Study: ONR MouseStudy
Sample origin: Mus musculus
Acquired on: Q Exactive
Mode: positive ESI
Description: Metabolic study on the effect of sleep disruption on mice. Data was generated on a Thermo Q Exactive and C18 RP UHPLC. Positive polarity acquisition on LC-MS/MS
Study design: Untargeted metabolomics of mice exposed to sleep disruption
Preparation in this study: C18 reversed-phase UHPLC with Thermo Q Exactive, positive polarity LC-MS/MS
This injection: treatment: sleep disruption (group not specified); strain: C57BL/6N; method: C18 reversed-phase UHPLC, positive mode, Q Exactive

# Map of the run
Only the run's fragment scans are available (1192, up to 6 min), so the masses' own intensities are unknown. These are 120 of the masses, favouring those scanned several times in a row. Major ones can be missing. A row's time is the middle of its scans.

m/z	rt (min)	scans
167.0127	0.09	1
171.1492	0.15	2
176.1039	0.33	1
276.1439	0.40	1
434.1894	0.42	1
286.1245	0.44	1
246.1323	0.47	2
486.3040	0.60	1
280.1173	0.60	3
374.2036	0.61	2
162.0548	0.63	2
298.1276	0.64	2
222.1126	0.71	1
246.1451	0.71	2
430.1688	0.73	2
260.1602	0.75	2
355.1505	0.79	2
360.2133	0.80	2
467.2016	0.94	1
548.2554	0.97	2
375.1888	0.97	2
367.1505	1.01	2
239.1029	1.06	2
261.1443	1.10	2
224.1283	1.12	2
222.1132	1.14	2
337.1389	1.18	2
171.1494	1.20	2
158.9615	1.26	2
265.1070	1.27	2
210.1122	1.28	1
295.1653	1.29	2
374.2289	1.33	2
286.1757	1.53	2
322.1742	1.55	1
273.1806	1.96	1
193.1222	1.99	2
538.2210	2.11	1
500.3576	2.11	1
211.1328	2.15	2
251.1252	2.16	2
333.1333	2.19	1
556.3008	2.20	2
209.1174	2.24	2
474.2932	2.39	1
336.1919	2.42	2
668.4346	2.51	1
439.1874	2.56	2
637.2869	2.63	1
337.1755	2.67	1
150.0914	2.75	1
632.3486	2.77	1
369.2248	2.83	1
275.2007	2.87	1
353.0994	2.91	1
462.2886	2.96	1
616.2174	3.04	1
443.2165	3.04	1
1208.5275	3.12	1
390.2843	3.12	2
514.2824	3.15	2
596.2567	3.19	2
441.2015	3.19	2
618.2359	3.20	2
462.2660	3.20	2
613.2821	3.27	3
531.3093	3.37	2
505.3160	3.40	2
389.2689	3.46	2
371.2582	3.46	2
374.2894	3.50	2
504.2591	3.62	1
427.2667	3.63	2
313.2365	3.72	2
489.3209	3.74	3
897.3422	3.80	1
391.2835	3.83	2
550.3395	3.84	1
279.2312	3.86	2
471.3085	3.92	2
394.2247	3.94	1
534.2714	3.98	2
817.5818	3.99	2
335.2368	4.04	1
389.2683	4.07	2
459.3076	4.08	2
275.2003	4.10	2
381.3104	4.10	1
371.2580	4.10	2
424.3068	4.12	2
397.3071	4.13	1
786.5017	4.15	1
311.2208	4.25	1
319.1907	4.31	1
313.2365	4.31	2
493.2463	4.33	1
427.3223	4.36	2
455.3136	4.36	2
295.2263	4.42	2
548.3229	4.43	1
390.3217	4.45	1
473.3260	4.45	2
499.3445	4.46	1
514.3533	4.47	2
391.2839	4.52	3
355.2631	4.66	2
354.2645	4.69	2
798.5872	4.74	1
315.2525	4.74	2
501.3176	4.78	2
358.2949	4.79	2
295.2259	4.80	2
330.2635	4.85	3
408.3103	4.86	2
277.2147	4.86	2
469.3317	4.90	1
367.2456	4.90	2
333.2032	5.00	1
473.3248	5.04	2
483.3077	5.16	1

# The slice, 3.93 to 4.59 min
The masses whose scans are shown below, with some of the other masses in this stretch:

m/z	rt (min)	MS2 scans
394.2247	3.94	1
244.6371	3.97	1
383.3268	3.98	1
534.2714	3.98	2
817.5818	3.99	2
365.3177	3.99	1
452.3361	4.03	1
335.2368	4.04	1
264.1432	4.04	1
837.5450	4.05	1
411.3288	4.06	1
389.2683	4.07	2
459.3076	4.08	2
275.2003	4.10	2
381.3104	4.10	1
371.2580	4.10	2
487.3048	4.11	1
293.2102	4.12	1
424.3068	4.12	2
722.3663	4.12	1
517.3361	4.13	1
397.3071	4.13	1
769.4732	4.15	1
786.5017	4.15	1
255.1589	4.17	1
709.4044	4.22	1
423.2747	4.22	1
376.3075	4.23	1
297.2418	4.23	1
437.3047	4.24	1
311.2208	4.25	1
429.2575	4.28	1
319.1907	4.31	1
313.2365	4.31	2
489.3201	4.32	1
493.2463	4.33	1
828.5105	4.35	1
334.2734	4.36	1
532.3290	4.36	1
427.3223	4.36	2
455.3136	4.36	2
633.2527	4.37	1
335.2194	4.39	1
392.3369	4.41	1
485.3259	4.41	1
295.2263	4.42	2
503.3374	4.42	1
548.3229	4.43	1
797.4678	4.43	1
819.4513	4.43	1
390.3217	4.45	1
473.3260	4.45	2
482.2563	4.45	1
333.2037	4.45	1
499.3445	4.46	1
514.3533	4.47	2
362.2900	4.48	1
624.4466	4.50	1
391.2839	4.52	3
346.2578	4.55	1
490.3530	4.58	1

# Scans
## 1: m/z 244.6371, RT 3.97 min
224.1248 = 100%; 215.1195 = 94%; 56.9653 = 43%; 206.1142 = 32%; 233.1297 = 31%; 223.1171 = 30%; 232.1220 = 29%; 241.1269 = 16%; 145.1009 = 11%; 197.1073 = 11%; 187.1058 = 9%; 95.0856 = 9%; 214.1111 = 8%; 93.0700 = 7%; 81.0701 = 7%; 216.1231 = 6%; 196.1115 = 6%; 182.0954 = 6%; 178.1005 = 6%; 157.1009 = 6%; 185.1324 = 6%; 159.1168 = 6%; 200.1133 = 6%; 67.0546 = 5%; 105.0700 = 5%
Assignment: Unassigned.

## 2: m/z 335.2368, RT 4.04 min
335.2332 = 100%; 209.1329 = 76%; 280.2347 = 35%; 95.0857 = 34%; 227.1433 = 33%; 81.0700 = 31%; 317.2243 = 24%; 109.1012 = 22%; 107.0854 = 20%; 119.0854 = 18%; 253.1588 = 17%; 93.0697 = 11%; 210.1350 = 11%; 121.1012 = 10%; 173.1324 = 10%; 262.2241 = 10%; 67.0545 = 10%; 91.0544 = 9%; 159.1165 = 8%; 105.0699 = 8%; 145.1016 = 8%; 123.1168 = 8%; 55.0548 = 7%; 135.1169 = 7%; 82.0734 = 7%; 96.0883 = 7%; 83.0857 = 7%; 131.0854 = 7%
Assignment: Fragments with one fitting formula: 173.1324 C13H17+, 159.1165 C12H15+, 145.1016 C11H13+, 135.1169 C10H15+, 131.0854 C10H11+, 123.1168 C9H15+, 121.1012 C9H13+, 119.0854 C9H11+, 109.1012 C8H13+, 107.0854 C8H11+, 105.0699 C8H9+, 95.0857 C7H11+, 93.0697 C7H9+, 91.0544 C7H7+, 83.0857 C6H11+, 81.0700 C6H9+, 67.0545 C5H7+, 55.0548 C4H7+.

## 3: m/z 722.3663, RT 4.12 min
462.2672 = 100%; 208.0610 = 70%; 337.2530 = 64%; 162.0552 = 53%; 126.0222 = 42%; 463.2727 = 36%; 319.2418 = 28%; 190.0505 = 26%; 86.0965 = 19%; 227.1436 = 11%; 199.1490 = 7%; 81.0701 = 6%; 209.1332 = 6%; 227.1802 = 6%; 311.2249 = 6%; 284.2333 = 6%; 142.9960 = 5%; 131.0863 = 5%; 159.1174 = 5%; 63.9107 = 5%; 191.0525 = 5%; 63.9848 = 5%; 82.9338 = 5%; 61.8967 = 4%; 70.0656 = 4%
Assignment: Fragments with one fitting formula: 86.0965 C5H12N+, 81.0701 C6H9+.

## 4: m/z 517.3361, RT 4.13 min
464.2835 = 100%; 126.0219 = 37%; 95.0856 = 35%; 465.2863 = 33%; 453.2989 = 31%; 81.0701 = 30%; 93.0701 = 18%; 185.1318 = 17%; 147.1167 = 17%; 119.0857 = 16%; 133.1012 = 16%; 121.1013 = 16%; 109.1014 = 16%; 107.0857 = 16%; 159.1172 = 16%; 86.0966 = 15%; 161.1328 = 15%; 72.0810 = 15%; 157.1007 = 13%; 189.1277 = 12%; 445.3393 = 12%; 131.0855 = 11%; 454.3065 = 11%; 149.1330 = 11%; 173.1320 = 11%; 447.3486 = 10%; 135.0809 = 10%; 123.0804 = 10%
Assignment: Fragments with one fitting formula: 173.1320 C13H17+, 161.1328 C12H17+, 159.1172 C12H15+, 157.1007 C12H13+, 149.1330 C11H17+, 147.1167 C11H15+, 135.0809 C9H11O+, 133.1012 C10H13+, 131.0855 C10H11+, 121.1013 C9H13+, 119.0857 C9H11+, 109.1014 C8H13+, 107.0857 C8H11+, 95.0856 C7H11+, 93.0701 C7H9+, 86.0966 C5H12N+, 81.0701 C6H9+, 72.0810 C4H10N+.

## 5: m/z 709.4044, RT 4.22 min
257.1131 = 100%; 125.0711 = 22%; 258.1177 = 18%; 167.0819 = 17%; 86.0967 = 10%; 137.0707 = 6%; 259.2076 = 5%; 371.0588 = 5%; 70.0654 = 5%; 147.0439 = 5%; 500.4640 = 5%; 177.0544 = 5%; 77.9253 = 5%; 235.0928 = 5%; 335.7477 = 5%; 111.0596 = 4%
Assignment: Fragments with one fitting formula: 125.0711 C6H9N2O+, 86.0967 C5H12N+, 70.0654 C4H8N+.

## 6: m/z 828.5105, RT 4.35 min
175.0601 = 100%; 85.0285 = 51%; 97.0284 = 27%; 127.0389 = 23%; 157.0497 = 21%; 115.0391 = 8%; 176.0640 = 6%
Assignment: C43H74NO14+; most likely C43H70O14 as [M+NH4]+. No structure assigned. Confidence 0.88.
Fragment ions: 175.0601: C7H11O5+; 157.0497: C7H9O4+; 127.0389: C6H7O3+; 115.0391: C5H7O3+; 97.0284: C5H5O2+; 85.0285: C4H5O2+

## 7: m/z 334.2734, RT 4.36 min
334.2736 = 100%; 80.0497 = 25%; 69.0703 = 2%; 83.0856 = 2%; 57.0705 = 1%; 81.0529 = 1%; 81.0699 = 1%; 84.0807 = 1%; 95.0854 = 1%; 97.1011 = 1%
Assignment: [M]+ of C21H36NO2; probably 16-pyridin-1-ium-1-ylhexadecanoic acid, O=C(O)CCCCCCCCCCCCCCC[n+]1ccccc1 or a near isomer. Confidence 0.72.
Fragment ions: 334.2736: precursor; 97.1011: C7H13+; 95.0854: C7H11+; 84.0807: C5H10N+; 83.0856: C6H11+; 81.0699: C6H9+; 80.0497: C5H6N+; 69.0703: C5H9+; 57.0705: C4H9+

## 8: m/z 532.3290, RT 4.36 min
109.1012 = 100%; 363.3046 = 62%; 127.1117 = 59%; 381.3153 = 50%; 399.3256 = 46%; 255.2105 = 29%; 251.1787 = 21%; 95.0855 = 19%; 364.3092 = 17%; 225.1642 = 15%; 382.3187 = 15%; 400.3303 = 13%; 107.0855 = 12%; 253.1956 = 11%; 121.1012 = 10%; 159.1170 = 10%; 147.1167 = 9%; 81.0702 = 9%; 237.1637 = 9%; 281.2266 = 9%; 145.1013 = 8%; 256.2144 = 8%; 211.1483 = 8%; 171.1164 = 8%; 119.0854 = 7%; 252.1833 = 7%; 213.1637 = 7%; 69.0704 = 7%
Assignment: Tentative composition C27H50NO7S+. Confidence 0.54.
Fragment ions: 281.2266: C21H29+; 255.2105: C19H27+; 253.1956: C19H25+; 251.1787: C19H23+; 237.1637: C18H21+; 225.1642: C17H21+; 213.1637: C16H21+; 211.1483: C16H19+; 171.1164: C13H15+; 159.1170: C12H15+; 147.1167: C11H15+; 145.1013: C11H13+; 127.1117: C8H15O+; 121.1012: C9H13+; 119.0854: C9H11+; 109.1012: C8H13+; 107.0855: C8H11+; 95.0855: C7H11+; 81.0702: C6H9+; 69.0704: C5H9+

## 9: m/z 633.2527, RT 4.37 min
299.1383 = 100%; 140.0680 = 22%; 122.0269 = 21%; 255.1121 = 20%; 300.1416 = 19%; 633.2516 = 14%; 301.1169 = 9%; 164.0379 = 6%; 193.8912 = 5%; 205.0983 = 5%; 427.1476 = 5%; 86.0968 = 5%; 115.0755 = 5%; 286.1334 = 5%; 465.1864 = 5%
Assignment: Tentative composition C33H37N4O9+. Confidence 0.53.
Fragment ions: 633.2516: precursor; 465.1864: C22H29N2O9+; 301.1169: C16H17N2O4+; 299.1383: C17H19N2O3+; 286.1334: C19H16N3+; 255.1121: C15H15N2O2+; 205.0983: C11H13N2O2+; 115.0755: C6H11O2+; 86.0968: C5H12N+

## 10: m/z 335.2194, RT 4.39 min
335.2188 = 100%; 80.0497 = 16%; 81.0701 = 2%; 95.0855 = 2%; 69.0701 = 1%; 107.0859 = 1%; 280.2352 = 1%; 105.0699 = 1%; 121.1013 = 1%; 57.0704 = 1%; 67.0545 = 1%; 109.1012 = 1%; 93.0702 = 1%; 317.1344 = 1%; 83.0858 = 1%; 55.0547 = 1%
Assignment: C18H32NaO4+; most likely C18H32O4 as [M+Na]+. No structure assigned.

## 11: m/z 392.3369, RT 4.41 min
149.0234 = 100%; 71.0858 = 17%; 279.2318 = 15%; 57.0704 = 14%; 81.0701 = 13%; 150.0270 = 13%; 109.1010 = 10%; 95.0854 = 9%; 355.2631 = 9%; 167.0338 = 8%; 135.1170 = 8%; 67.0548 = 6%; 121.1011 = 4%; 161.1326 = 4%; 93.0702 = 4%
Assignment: Fragments with one fitting formula: 135.1170 C10H15+, 109.1010 C8H13+, 95.0854 C7H11+, 81.0701 C6H9+, 71.0858 C5H11+, 67.0548 C5H7+, 57.0704 C4H9+.

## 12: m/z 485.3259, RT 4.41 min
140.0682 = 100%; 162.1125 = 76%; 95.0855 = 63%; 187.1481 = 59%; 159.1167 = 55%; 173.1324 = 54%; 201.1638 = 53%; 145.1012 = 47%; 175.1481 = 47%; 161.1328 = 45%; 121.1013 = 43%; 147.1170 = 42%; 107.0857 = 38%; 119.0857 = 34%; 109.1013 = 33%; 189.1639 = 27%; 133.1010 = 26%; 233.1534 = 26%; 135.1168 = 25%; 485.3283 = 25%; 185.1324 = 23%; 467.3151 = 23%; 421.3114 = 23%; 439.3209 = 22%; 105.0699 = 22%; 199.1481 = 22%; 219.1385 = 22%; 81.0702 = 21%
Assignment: C30H45O5+; most likely C30H44O5 as [M+H]+. No structure assigned. Confidence 0.84.
Fragment ions: 485.3283: precursor; 467.3151: C30H43O4+ loss of H2O; 439.3209: C29H43O3+ loss of CH2O2; 421.3114: C29H41O2+ loss of CH2O2 + H2O; 233.1534: C15H21O2+; 219.1385: C14H19O2+; 201.1638: C15H21+; 199.1481: C15H19+; 189.1639: C14H21+; 187.1481: C14H19+; 185.1324: C14H17+; 175.1481: C13H19+; 173.1324: C13H17+; 161.1328: C12H17+; 159.1167: C12H15+; 147.1170: C11H15+; 145.1012: C11H13+; 135.1168: C10H15+; 133.1010: C10H13+; 121.1013: C9H13+; 119.0857: C9H11+; 109.1013: C8H13+; 107.0857: C8H11+; 105.0699: C8H9+; 95.0855: C7H11+; 81.0702: C6H9+

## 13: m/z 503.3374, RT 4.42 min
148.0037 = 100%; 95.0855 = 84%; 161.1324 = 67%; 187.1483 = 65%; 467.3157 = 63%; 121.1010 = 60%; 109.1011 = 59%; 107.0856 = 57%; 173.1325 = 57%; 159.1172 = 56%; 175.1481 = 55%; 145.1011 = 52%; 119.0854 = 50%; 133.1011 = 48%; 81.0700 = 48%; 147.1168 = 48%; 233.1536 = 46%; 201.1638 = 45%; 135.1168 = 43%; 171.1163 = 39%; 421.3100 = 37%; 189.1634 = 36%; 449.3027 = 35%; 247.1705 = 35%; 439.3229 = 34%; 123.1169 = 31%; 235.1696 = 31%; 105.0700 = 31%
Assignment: The ion is C30H47O6+. Confidence 1.00.
Fragment ions: 467.3157: C30H43O4+ loss of 2 H2O; 449.3027: C30H41O3+ loss of 3 H2O; 439.3229: C29H43O3+ loss of CH2O2 + H2O; 421.3100: C29H41O2+; 247.1705: C16H23O2+; 235.1696: C15H23O2+; 233.1536: C15H21O2+; 201.1638: C15H21+; 189.1634: C14H21+; 187.1483: C14H19+; 175.1481: C13H19+; 173.1325: C13H17+; 171.1163: C13H15+; 161.1324: C12H17+; 159.1172: C12H15+; 147.1168: C11H15+; 145.1011: C11H13+; 135.1168: C10H15+; 133.1011: C10H13+; 123.1169: C9H15+; 121.1010: C9H13+; 119.0854: C9H11+; 109.1011: C8H13+; 107.0856: C8H11+; 105.0700: C8H9+; 95.0855: C7H11+; 81.0700: C6H9+

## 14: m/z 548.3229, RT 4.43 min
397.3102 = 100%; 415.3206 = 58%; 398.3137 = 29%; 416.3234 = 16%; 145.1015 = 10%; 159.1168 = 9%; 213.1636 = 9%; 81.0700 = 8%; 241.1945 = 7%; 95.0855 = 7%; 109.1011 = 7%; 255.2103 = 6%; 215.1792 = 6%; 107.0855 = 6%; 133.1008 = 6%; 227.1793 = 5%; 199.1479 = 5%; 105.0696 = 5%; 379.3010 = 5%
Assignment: C27H50NO8S+; most likely C27H46O8S as [M+NH4]+. No structure assigned.

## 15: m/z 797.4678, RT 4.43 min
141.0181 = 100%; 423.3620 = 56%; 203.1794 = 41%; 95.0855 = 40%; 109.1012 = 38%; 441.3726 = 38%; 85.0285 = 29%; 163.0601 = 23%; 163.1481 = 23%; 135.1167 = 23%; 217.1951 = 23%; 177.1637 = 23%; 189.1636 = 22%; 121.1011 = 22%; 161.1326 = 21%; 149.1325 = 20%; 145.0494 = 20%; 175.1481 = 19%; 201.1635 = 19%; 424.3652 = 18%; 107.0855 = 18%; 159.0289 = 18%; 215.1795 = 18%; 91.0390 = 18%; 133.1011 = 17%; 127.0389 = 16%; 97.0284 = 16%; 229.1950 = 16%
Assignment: Tentatively Soyasaponin III, CC1(C)CC(O)C2(C)CCC3(C)C(=CCC4C5(C)CCC(OC6OC(C(=O)O)C(O)C(O)C6OC6OC(CO)C(O)C(O)C6O)C(C)(CO)C5CCC43C)C2C1 or a related isomer (C42H68O14, [M+H]+). Confidence 0.52.
Fragment ions: 441.3726: C30H49O2+; 423.3620: C30H47O+; 229.1950: C17H25+; 217.1951: C16H25+; 215.1795: C16H23+; 203.1794: C15H23+; 201.1635: C15H21+; 189.1636: C14H21+; 177.1637: C13H21+; 175.1481: C13H19+; 163.1481: C12H19+; 163.0601: C6H11O5+; 161.1326: C12H17+; 159.0289: C6H7O5+; 149.1325: C11H17+; 145.0494: C6H9O4+; 141.0181: C6H5O4+; 135.1167: C10H15+; 133.1011: C10H13+; 127.0389: C6H7O3+; 121.1011: C9H13+; 109.1012: C8H13+; 107.0855: C8H11+; 97.0284: C5H5O2+; 95.0855: C7H11+; 91.0390: C3H7O3+; 85.0285: C4H5O2+
Chance of each structure for C42H68O14 [M+H]+: Soyasaponin III, CC1(C)CC(O)C2(C)CCC3(C)C(=CCC4C5(C)CCC(OC6OC(C(=O)O)C(O)C(O)C6OC6OC(CO)C(O)C(O)C6O)C(C)(CO)C5CCC43C)C2C1, p=0.29; not listed, p=0.71

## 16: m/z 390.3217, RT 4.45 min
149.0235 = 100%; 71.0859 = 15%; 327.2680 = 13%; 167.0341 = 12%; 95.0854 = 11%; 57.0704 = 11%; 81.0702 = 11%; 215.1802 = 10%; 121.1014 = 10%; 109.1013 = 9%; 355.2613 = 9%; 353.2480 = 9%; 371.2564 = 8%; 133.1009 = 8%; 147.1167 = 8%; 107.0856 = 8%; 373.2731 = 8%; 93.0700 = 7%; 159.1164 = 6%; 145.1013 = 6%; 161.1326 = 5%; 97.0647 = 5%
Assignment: The ion is C21H44NO5+. This scan alone may not settle the call.

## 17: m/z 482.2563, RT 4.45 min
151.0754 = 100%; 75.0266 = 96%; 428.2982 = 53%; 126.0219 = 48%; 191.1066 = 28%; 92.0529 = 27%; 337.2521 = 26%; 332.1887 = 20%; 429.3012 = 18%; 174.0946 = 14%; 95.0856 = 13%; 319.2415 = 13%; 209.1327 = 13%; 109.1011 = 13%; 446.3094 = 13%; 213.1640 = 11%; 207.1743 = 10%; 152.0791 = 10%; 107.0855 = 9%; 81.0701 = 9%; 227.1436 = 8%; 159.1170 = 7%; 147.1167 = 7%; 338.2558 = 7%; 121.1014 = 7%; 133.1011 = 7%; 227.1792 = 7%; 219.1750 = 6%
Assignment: C25H40NO6S+; most likely C25H39NO6S as [M+H]+. No structure assigned. Confidence 0.78.
Fragment ions: 337.2521: C24H33O+; 332.1887: C16H30NO4S+; 319.2415: C24H31+; 227.1792: C17H23+; 227.1436: C16H19O+; 219.1750: C15H23O+; 213.1640: C16H21+; 209.1327: C16H17+; 207.1743: C14H23O+; 191.1066: C12H15O2+; 174.0946: C8H16NOS+; 159.1170: C12H15+; 151.0754: C9H11O2+; 147.1167: C11H15+; 133.1011: C10H13+; 126.0219: C2H8NO3S+; 121.1014: C9H13+; 109.1011: C8H13+; 107.0855: C8H11+; 95.0856: C7H11+; 92.0529: C3H10NS+; 81.0701: C6H9+; 75.0266: C3H7S+
Chance of each structure for C25H39NO6S [M+H]+: CC(=CCCC1(C)CCc2cc(O)c(C)c(C)c2O1)CCCC(C)C(=O)NCCS(=O)(=O)O (in silico), p=0.15; not listed, p=0.85

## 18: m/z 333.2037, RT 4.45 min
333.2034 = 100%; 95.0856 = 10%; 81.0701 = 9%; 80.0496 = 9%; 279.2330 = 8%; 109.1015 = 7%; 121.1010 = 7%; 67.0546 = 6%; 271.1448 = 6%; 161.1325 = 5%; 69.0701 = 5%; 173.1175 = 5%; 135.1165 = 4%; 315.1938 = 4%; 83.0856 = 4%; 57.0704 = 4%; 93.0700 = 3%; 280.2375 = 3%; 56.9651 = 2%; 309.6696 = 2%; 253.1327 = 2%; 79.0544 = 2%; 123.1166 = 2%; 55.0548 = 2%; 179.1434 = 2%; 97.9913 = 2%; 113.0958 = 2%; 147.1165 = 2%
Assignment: Tentative composition C18H30NaO4+. Confidence 0.54.
Fragment ions: 333.2034: precursor; 315.1938: C18H28NaO3+ loss of H2O; 179.1434: C12H19O+; 173.1175: C9H17O3+; 161.1325: C12H17+; 147.1165: C11H15+; 135.1165: C10H15+; 123.1166: C9H15+; 121.1010: C9H13+; 113.0958: C7H13O+; 109.1015: C8H13+; 95.0856: C7H11+; 93.0700: C7H9+; 83.0856: C6H11+; 81.0701: C6H9+; 79.0544: C6H7+; 69.0701: C5H9+; 67.0546: C5H7+; 57.0704: C4H9+; 55.0548: C4H7+

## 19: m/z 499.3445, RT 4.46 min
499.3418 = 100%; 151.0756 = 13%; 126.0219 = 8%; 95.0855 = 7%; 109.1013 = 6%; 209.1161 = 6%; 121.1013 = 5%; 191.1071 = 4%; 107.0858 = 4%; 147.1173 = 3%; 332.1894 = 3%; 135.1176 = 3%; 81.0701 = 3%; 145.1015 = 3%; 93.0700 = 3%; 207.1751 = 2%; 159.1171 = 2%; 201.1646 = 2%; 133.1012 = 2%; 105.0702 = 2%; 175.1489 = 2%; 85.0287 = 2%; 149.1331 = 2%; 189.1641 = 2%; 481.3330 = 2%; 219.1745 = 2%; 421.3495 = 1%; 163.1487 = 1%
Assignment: Tentative composition C31H47O5+. This scan alone may not settle the call. Confidence 0.54.
Fragment ions: 499.3418: precursor; 481.3330: C31H45O4+ loss of H2O; 219.1745: C15H23O+; 209.1161: C12H17O3+; 207.1751: C14H23O+; 201.1646: C15H21+; 191.1071: C12H15O2+; 189.1641: C14H21+; 175.1489: C13H19+; 163.1487: C12H19+; 159.1171: C12H15+; 151.0756: C9H11O2+; 149.1331: C11H17+; 147.1173: C11H15+; 145.1015: C11H13+; 135.1176: C10H15+; 133.1012: C10H13+; 121.1013: C9H13+; 109.1013: C8H13+; 107.0858: C8H11+; 105.0702: C8H9+; 95.0855: C7H11+; 93.0700: C7H9+; 85.0287: C4H5O2+; 81.0701: C6H9+

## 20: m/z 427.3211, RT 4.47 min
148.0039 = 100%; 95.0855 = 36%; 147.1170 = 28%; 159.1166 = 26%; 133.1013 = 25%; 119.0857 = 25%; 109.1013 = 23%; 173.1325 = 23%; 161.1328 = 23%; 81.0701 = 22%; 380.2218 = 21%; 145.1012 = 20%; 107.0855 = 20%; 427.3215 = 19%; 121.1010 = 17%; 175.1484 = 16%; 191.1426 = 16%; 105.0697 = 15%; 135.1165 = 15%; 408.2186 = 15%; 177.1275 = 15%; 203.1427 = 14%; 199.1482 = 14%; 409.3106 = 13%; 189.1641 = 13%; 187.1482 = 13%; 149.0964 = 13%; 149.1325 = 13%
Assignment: Tentative composition C28H43O3+. Confidence 0.76.
Fragment ions: 427.3215: precursor; 409.3106: C28H41O2+ loss of H2O; 203.1427: C14H19O+; 199.1482: C15H19+; 191.1426: C13H19O+; 189.1641: C14H21+; 187.1482: C14H19+; 177.1275: C12H17O+; 175.1484: C13H19+; 173.1325: C13H17+; 161.1328: C12H17+; 159.1166: C12H15+; 149.1325: C11H17+; 149.0964: C10H13O+; 147.1170: C11H15+; 145.1012: C11H13+; 135.1165: C10H15+; 133.1013: C10H13+; 121.1010: C9H13+; 119.0857: C9H11+; 109.1013: C8H13+; 107.0855: C8H11+; 105.0697: C8H9+; 95.0855: C7H11+; 81.0701: C6H9+

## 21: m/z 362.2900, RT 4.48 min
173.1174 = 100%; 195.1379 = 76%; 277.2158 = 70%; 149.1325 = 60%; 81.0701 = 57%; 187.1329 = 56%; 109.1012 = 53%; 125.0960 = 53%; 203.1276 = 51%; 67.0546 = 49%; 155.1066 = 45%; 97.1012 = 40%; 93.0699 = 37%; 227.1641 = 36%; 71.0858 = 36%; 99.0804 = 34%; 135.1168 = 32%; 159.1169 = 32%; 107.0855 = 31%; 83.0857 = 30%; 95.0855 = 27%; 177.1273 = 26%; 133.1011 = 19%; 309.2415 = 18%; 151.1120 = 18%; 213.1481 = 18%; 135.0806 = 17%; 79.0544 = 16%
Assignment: C19H40NO5+; most likely C19H36O5 as [M+NH4]+. No structure assigned. Confidence 0.98. Likely class: Fatty Acyls.
Fragment ions: 309.2415: C19H33O3+ loss of 2 H2O + NH3; 277.2158: C18H29O2+; 203.1276: C10H19O4+; 195.1379: C12H19O2+; 187.1329: C10H19O3+; 177.1273: C12H17O+; 173.1174: C9H17O3+; 159.1169: C12H15+; 155.1066: C9H15O2+; 151.1120: C10H15O+; 149.1325: C11H17+; 135.1168: C10H15+; 135.0806: C9H11O+; 133.1011: C10H13+; 125.0960: C8H13O+; 109.1012: C8H13+; 107.0855: C8H11+; 99.0804: C6H11O+; 97.1012: C7H13+; 95.0855: C7H11+; 93.0699: C7H9+; 83.0857: C6H11+; 81.0701: C6H9+; 79.0544: C6H7+; 71.0858: C5H11+; 67.0546: C5H7+

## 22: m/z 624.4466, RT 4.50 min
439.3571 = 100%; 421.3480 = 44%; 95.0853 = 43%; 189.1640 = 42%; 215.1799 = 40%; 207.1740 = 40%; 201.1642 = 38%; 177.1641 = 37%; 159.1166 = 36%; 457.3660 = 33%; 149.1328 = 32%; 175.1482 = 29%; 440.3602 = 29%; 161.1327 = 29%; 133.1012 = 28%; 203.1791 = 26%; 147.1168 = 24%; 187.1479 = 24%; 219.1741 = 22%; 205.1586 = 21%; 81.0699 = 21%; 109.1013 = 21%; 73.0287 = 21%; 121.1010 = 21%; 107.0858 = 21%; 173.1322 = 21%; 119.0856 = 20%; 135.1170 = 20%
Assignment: C35H62NO8+; most likely C35H58O8 as [M+NH4]+. No structure assigned. Confidence 0.99.
Fragment ions: 457.3660: C30H49O3+; 219.1741: C15H23O+; 215.1799: C16H23+; 207.1740: C14H23O+; 205.1586: C14H21O+; 203.1791: C15H23+; 201.1642: C15H21+; 189.1640: C14H21+; 187.1479: C14H19+; 177.1641: C13H21+; 175.1482: C13H19+; 173.1322: C13H17+; 161.1327: C12H17+; 159.1166: C12H15+; 149.1328: C11H17+; 147.1168: C11H15+; 135.1170: C10H15+; 133.1012: C10H13+; 121.1010: C9H13+; 119.0856: C9H11+; 109.1013: C8H13+; 107.0858: C8H11+; 95.0853: C7H11+; 81.0699: C6H9+; 73.0287: C3H5O2+
Chance of each structure for C35H58O8 [M+NH4]+: CC1(C)CC2C3=CCC4C5(C)CCC(O)C(C)(CO)C5CCC4(C)C3(C)CCC2(C)C(OC2OCC(O)C(O)C2O)C1O, p=0.13; CC1(C)CC2C3=CCC4C5(C)CCC(O)C(C)(CO)C5CCC4(C)C3(C)CCC2(C)C(O)C1OC1OCC(O)C(O)C1O, p=0.05; not listed, p=0.82

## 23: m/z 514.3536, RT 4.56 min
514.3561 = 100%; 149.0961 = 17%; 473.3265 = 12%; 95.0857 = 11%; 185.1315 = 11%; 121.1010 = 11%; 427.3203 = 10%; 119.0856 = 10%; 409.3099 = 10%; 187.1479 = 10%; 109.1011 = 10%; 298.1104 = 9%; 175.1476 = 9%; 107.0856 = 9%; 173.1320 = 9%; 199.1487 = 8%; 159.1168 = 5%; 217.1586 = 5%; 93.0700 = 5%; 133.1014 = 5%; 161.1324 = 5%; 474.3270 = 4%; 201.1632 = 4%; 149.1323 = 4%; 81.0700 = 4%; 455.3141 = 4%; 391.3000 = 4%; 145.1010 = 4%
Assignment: Tentative composition C31H48NO5+. This scan alone may not settle the call. Confidence 0.77.
Fragment ions: 514.3561: precursor; 473.3265: C29H45O5+ loss of C2H3N; 455.3141: C29H43O4+ loss of C2H5NO; 427.3203: C28H43O3+ loss of C3H5NO2; 409.3099: C28H41O2+; 391.3000: C28H39O+; 217.1586: C15H21O+; 201.1632: C15H21+; 199.1487: C15H19+; 187.1479: C14H19+; 185.1315: C14H17+; 175.1476: C13H19+; 173.1320: C13H17+; 161.1324: C12H17+; 159.1168: C12H15+; 149.1323: C11H17+; 149.0961: C10H13O+; 145.1010: C11H13+; 133.1014: C10H13+; 121.1010: C9H13+; 119.0856: C9H11+; 109.1011: C8H13+; 107.0856: C8H11+; 95.0857: C7H11+; 93.0700: C7H9+; 81.0700: C6H9+

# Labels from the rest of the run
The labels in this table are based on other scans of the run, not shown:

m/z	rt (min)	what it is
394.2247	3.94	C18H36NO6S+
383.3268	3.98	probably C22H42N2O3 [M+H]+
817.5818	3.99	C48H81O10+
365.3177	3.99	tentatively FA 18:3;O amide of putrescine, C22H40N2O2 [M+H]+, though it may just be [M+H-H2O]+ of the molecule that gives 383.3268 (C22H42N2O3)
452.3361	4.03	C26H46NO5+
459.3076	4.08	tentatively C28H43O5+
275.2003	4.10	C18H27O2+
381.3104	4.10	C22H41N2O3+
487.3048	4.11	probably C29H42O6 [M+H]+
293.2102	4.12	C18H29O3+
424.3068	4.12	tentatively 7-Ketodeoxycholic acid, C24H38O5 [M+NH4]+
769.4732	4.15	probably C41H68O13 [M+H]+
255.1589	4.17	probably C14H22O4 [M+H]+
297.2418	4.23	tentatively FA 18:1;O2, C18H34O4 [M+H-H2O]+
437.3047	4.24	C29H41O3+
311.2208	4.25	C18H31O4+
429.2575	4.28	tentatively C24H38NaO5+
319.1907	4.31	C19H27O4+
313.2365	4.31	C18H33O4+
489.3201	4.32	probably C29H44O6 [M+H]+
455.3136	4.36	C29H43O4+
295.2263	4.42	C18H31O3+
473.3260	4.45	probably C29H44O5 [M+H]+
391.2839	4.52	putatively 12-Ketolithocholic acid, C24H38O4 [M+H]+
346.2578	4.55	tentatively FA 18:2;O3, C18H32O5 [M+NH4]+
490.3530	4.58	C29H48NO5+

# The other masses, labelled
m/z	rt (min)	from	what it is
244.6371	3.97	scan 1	unknown
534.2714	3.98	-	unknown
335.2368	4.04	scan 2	unknown
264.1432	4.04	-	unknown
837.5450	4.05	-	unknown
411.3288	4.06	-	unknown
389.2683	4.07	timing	probably [M+H-H2O]+ of the molecule that gives 424.3068 (tentatively 7-Ketodeoxycholic acid)
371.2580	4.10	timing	probably [M+H-2H2O]+ of the molecule that gives 424.3068 (tentatively 7-Ketodeoxycholic acid)
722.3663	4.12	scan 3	unknown
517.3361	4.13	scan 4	unknown
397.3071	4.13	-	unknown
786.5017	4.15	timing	probably [M+NH4]+ of the molecule that gives 769.4732 (C41H68O13)
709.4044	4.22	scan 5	unknown
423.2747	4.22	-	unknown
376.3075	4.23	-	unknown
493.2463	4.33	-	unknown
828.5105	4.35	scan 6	probably C43H70O14 [M+NH4]+
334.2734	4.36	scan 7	likely 16-pyridin-1-ium-1-ylhexadecanoic acid or an isomer, C21H36NO2 [M]+
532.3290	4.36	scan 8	tentatively C27H50NO7S+
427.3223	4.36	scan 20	tentatively C28H43O3+
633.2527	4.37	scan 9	tentatively C33H37N4O9+
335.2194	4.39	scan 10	probably C18H32O4 [M+Na]+
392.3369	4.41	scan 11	unknown
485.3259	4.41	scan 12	probably C30H44O5 [M+H]+
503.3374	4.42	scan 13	C30H47O6+
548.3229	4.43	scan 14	probably C27H46O8S [M+NH4]+
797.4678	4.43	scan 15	tentatively Soyasaponin III or an isomer, C42H68O14 [M+H]+
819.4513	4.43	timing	probably [M+Na]+ of the molecule that gives 797.4678 (tentatively Soyasaponin III or an isomer)
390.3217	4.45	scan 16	probably C21H44NO5+
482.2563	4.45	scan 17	probably C25H39NO6S [M+H]+
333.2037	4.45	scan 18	tentatively C18H30NaO4+
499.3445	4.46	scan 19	tentatively C31H47O5+
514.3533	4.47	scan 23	tentatively C31H48NO5+
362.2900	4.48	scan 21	probably C19H36O5 [M+NH4]+
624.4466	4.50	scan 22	probably C35H58O8 [M+NH4]+

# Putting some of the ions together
- At 4.12 min, 3 masses probably come from one molecule, tentatively 7-Ketodeoxycholic acid (C24H38O5): 424.3068 [M+NH4]+, 389.2683 [M+H-H2O]+ and 371.2580 [M+H-2H2O]+.
- At 4.15 min, 2 masses probably come from one molecule, C41H68O13: 769.4732 [M+H]+ and 786.5017 [M+NH4]+.
- At 4.43 min, 2 masses probably come from one molecule, tentatively Soyasaponin III or an isomer (C42H68O14): 797.4678 [M+H]+ and 819.4513 [M+Na]+.